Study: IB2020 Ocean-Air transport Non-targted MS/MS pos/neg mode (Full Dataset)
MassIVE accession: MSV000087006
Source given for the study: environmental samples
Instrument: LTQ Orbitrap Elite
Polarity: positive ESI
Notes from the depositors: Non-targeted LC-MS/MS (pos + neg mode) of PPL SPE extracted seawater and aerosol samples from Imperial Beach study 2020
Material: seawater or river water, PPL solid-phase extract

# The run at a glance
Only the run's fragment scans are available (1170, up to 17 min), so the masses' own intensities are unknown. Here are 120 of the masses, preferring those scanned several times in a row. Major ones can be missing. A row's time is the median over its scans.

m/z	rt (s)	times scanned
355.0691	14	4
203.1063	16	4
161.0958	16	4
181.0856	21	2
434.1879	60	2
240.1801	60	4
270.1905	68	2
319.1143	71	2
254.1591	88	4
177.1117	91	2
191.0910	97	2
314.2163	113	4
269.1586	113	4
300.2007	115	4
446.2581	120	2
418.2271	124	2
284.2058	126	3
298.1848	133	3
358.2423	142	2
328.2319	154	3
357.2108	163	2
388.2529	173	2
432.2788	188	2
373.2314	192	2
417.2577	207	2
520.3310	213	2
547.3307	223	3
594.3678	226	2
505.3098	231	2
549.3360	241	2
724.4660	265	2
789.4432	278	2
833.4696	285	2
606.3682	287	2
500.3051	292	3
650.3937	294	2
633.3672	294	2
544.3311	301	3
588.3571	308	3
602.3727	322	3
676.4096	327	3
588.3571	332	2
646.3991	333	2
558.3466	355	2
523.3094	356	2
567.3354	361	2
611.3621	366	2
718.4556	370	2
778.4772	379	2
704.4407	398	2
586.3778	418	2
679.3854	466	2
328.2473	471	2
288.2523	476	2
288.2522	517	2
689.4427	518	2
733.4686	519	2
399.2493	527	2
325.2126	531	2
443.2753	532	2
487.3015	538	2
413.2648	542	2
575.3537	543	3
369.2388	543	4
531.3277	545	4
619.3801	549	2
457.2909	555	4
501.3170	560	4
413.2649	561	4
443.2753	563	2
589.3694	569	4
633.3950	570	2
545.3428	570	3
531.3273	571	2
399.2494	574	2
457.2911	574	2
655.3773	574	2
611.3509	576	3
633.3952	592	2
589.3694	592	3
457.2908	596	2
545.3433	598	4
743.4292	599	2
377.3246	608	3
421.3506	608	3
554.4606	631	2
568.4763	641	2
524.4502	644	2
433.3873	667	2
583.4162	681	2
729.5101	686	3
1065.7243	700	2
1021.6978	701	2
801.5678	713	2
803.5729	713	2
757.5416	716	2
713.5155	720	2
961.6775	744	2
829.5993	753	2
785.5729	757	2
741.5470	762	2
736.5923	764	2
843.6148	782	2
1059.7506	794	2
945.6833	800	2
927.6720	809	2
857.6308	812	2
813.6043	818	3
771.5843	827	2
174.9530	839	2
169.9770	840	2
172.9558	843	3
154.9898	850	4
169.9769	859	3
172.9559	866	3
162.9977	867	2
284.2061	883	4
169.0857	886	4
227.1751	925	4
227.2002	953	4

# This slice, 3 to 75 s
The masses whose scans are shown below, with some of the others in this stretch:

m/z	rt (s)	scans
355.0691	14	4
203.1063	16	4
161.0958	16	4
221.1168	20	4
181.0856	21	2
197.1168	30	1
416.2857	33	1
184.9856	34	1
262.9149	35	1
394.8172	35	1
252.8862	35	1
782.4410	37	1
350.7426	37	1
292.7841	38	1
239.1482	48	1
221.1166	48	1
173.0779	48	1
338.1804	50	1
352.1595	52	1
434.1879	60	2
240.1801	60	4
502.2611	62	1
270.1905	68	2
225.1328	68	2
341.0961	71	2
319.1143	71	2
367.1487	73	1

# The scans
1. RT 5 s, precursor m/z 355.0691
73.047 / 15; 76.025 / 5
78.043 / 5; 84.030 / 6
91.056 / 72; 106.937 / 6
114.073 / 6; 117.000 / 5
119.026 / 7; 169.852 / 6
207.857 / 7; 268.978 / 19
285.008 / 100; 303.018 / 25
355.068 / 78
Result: Likely siloxane background ion. Estimated probability 0.95.

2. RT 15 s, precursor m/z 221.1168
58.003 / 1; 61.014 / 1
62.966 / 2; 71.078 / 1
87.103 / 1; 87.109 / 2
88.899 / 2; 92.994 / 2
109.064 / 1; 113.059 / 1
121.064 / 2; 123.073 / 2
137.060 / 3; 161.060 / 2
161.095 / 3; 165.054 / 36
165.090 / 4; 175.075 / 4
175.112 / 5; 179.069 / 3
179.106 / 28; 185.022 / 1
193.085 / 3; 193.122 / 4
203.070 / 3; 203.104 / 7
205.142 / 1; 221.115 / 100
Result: Likely formula C13H16O3 ([M+H]+, ion C13H17O3+). Estimated probability 0.78.
Annotated peaks: 221.115 C13H17O3+ (precursor); 203.104 C13H15O2+; 193.085 C11H13O3+; 179.106 C11H15O2+; 179.069 C10H11O3+; 175.075 C11H11O2+; 165.090 C10H13O2+; 165.054 C9H9O3+; 161.095 C11H13O+; 137.060 C8H9O2+; 121.064 C8H9O+

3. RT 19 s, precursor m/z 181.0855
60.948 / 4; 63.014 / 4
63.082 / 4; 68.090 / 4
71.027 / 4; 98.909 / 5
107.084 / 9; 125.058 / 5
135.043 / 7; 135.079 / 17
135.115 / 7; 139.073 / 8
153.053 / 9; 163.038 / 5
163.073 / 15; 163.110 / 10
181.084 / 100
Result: Likely formula C10H12O3 ([M+H]+, ion C10H13O3+). Estimated probability 0.71.
Annotated peaks: 181.084 C10H13O3+ (precursor); 163.073 C10H11O2+; 153.053 C8H9O3+; 139.073 C8H11O2+; 135.079 C9H11O+; 135.043 C8H7O2+; 125.058 C7H9O2+; 107.084 C8H11+

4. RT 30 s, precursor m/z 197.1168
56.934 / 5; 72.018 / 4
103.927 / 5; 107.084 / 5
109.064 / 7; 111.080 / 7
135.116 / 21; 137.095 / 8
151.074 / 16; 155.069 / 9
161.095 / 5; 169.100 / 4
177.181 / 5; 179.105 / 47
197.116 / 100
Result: Likely Loliolide, CC1(C)CC(O)CC2(C)OC(=O)C=C12 (C11H16O3, [M+H]+). Estimated probability 0.81. Class: Benzofurans. This scan alone may not settle the call.
Chance of each structure for C11H16O3 [M+H]+: 81% Loliolide, CC1(C)CC(O)CC2(C)OC(=O)C=C12; 19% not listed
Annotated peaks: 197.116 C11H17O3+ (precursor); 179.105 C11H15O2+; 161.095 C11H13O+; 155.069 C8H11O3+; 151.074 C9H11O2+; 137.095 C9H13O+; 135.116 C10H15+; 111.080 C7H11O+; 109.064 C7H9O+; 107.084 C8H11+

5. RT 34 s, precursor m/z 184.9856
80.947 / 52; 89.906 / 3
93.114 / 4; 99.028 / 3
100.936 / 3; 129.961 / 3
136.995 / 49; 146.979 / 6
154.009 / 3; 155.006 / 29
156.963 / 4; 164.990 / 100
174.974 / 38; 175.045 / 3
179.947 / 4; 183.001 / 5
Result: Likely inorganic or metal-containing ion. This scan alone may not settle the call. Estimated probability 0.70.

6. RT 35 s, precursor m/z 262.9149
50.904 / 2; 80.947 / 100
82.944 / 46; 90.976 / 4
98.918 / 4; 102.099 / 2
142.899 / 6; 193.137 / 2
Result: Likely inorganic or metal-containing ion. Estimated probability 0.80.

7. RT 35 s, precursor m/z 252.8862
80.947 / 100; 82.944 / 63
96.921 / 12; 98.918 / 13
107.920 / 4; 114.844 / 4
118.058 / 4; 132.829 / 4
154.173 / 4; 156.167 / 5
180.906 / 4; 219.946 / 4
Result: Likely inorganic or metal-containing ion. Estimated probability 0.80.

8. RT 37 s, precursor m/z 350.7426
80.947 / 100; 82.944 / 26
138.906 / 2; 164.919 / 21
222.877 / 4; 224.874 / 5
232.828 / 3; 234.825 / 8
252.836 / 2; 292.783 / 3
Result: Likely inorganic or metal-containing ion. Estimated probability 0.80.

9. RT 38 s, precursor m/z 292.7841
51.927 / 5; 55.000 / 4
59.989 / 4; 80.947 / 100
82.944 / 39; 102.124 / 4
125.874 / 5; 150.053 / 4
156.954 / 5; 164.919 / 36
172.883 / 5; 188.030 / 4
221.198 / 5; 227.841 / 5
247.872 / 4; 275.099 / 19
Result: Likely inorganic or metal-containing ion. Estimated probability 0.80.

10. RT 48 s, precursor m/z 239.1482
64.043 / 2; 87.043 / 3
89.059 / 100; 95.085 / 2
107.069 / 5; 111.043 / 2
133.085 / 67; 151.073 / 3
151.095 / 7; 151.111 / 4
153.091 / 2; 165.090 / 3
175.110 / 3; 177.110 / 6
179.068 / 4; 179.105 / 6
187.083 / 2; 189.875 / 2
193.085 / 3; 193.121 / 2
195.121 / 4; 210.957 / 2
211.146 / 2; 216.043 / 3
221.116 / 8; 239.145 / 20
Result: [M+H]+ of C10H22O6; best candidate, uncertain: pentaethylene glycol, OCCOCCOCCOCCOCCO. Estimated probability 0.59. Class: Organooxygen compounds.
Chance of each structure for C10H22O6 [M+H]+: 59% pentaethylene glycol, OCCOCCOCCOCCOCCO; 41% not listed
Annotated peaks: 239.145 C10H23O6+ (precursor); 195.121 C8H19O5+; 177.110 C8H17O4+; 151.095 C6H15O4+; 133.085 C6H13O3+; 107.069 C4H11O3+; 89.059 C4H9O2+

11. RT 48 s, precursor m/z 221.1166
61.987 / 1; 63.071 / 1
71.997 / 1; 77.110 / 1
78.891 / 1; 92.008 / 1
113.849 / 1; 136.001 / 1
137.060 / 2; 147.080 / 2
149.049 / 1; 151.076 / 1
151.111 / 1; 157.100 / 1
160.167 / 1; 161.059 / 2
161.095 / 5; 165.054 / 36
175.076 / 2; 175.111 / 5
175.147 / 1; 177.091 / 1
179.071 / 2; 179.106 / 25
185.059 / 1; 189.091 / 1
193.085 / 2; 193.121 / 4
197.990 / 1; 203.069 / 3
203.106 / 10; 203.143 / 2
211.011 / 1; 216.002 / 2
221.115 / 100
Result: Likely formula C13H16O3 ([M+H]+, ion C13H17O3+). Estimated probability 0.79.
Annotated peaks: 221.115 C13H17O3+ (precursor); 203.106 C13H15O2+; 193.121 C12H17O2+; 193.085 C11H13O3+; 179.106 C11H15O2+; 175.111 C12H15O+; 165.054 C9H9O3+; 161.095 C11H13O+; 161.059 C10H9O2+; 147.080 C10H11O+

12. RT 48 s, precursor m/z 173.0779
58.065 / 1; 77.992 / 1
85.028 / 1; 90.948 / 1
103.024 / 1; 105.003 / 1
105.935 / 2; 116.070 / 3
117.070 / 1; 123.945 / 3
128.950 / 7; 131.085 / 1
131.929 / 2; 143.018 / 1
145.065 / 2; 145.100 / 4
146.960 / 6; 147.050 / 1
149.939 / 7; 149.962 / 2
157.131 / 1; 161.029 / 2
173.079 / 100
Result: Likely inorganic or metal-containing ion. Estimated probability 0.80.

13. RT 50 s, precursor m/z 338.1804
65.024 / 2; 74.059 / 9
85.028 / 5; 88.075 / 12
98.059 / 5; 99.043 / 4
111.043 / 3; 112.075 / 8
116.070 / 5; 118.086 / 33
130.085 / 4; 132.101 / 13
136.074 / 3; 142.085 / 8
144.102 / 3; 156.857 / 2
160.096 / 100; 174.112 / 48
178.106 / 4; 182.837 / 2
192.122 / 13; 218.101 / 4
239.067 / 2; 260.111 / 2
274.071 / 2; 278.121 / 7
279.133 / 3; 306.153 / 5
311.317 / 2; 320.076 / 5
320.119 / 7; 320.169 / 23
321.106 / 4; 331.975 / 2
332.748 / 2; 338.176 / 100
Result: Tentative formulas, best first: C14H28NO8+, score 0.90. If C14H28NO8+: fragment formulas: 320.169 C14H26NO7+, 306.153 C13H24NO7+, 278.121 C11H20NO7+, 218.101 C9H16NO5+, 192.122 C8H18NO4+, 174.112 C8H16NO3+, 160.096 C7H14NO3+, 142.085 C7H12NO2+, 132.101 C6H14NO2+, 118.086 C5H12NO2+, 116.070 C5H10NO2+, 112.075 C6H10NO+, 99.043 C5H7O2+, 98.059 C5H8NO+, 88.075 C4H10NO+, 85.028 C4H5O2+, 74.059 C3H8NO+. Neutral losses: H2O to 320.169, C6H10O4 to 192.122.

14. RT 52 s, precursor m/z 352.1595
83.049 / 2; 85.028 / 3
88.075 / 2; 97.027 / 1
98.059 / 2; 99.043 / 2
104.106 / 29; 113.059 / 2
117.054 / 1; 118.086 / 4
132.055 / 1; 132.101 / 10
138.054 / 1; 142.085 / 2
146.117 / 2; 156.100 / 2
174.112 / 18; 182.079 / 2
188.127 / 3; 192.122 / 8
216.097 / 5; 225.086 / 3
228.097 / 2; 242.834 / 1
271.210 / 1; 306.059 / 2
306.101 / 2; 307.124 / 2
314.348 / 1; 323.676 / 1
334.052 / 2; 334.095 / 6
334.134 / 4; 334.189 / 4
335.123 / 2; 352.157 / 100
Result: Tentative formulas, best first: C14H26NO9+, score 0.31. By mass alone: 174.112 C8H16NO3+, 156.100 C8H14NO2+, 146.117 C7H16NO2+, 142.085 C7H12NO2+, 132.101 C6H14NO2+, 113.059 C6H9O2+, 104.106 C5H14NO+, 99.043 C5H7O2+, 98.059 C5H8NO+, 88.075 C4H10NO+, 85.028 C4H5O2+, 83.049 C5H7O+. Possible markers: 104.106 (choline).

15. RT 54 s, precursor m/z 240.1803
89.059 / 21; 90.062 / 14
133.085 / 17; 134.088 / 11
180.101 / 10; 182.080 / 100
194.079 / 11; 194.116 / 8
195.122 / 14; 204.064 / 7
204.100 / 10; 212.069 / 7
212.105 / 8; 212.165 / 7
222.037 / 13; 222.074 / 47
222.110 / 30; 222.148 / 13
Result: The ion is C10H26NO5+. This scan alone may not settle the call.

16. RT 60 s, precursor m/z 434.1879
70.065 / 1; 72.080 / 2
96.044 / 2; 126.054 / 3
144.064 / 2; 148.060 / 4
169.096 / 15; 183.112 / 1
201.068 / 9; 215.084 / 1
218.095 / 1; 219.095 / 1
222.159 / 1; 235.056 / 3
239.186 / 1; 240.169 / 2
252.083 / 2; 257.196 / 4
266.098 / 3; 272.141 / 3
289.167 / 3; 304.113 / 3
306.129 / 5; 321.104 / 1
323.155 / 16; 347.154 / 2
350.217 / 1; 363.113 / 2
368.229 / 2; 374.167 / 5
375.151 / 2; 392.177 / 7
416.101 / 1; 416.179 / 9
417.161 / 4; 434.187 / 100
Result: Likely formula C17H31N5O4S2 ([M+H]+, ion C17H32N5O4S2+). This scan alone may not settle the call. Estimated probability 0.81.
Annotated peaks: 434.187 C17H32N5O4S2+ (precursor); 417.161 C17H29N4O4S2+; 363.113 C13H23N4O4S2+; 350.217 C17H28N5O3+; 347.154 C14H27N4O2S2+; 323.155 C12H27N4O2S2+; 321.104 C11H21N4O3S2+; 306.129 C12H24N3O2S2+; 304.113 C12H22N3O2S2+; 289.167 C12H25N4O2S+; 272.141 C12H22N3O2S+; 266.098 C9H20N3O2S2+; 257.196 C12H25N4O2+; 240.169 C12H22N3O2+; 239.186 C12H23N4O+; 222.159 C12H20N3O+; 183.112 C9H15N2O2+; 169.096 C8H13N2O2+; 148.060 C5H10NO4+; 144.064 C6H10NO3+; 126.054 C6H8NO2+; 96.044 C5H6NO+; 72.080 C4H10N+; 70.065 C4H8N+

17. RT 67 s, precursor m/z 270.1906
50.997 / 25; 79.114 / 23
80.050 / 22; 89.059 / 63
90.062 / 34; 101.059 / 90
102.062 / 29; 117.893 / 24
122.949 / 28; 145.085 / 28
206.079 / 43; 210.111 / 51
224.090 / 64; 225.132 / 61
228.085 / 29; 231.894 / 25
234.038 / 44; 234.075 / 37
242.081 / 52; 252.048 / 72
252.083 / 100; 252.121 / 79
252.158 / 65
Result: Neutral losses: C2H7N to 225.132.

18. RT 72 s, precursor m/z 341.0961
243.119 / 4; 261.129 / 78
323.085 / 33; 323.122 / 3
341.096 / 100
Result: Ion formula probably C10H23NaO9P+. Estimated probability 0.68.
Chance of each structure for C10H23O9P [M+Na]+: 10% O=P(O)(O)OCCOCCOCCOCCOCCO (in silico); 90% not listed
Annotated peaks: 341.096 C10H23NaO9P+ (precursor); 323.085 C10H21NaO8P+; 261.129 C10H22NaO6+; 243.119 C10H20NaO5+

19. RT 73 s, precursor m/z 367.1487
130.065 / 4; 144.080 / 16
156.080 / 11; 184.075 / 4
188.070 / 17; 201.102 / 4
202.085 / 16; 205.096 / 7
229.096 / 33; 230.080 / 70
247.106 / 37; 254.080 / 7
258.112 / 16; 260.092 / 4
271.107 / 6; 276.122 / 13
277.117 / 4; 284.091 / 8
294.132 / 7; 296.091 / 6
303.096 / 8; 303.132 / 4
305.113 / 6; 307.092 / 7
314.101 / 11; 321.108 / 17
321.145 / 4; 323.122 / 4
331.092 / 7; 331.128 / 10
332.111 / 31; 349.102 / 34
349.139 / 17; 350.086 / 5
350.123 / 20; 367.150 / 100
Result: Neutral losses: H2O + NH3 to 332.111, C6H10O5 to 205.096. By mass alone: 144.080 C10H10N+.

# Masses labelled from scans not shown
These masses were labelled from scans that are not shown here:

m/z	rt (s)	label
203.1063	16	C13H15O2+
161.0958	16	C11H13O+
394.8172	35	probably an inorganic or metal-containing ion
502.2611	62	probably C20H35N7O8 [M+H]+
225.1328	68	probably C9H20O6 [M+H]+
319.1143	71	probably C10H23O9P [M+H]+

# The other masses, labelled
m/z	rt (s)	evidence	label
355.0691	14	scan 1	probably a siloxane background ion
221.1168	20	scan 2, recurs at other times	probably C13H16O3 [M+H]+ (perhaps background, or a peak's tail)
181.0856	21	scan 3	probably C10H12O3 [M+H]+
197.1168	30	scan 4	likely Loliolide, C11H16O3 [M+H]+
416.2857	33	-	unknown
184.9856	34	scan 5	probably an inorganic or metal-containing ion
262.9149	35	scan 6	probably an inorganic or metal-containing ion
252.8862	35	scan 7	probably an inorganic or metal-containing ion
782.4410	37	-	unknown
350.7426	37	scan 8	probably an inorganic or metal-containing ion
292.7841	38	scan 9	probably an inorganic or metal-containing ion
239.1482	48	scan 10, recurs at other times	tentatively pentaethylene glycol, C10H22O6 [M+H]+, usually a lab contaminant (perhaps background, or a peak's tail)
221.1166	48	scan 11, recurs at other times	probably C13H16O3 [M+H]+ (perhaps background, or a peak's tail)
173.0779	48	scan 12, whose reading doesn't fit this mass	unknown
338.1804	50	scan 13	unknown
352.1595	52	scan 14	unknown
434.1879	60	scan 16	probably C17H31N5O4S2 [M+H]+
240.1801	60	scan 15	probably C10H26NO5+
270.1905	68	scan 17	unknown
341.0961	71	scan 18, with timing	probably [M+Na]+ of the molecule that gives 319.1143 (C10H23O9P)
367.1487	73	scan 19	unknown

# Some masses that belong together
- At 71 s, 2 masses probably come from one molecule, C10H23O9P: 319.1143 [M+H]+ and 341.0961 [M+Na]+.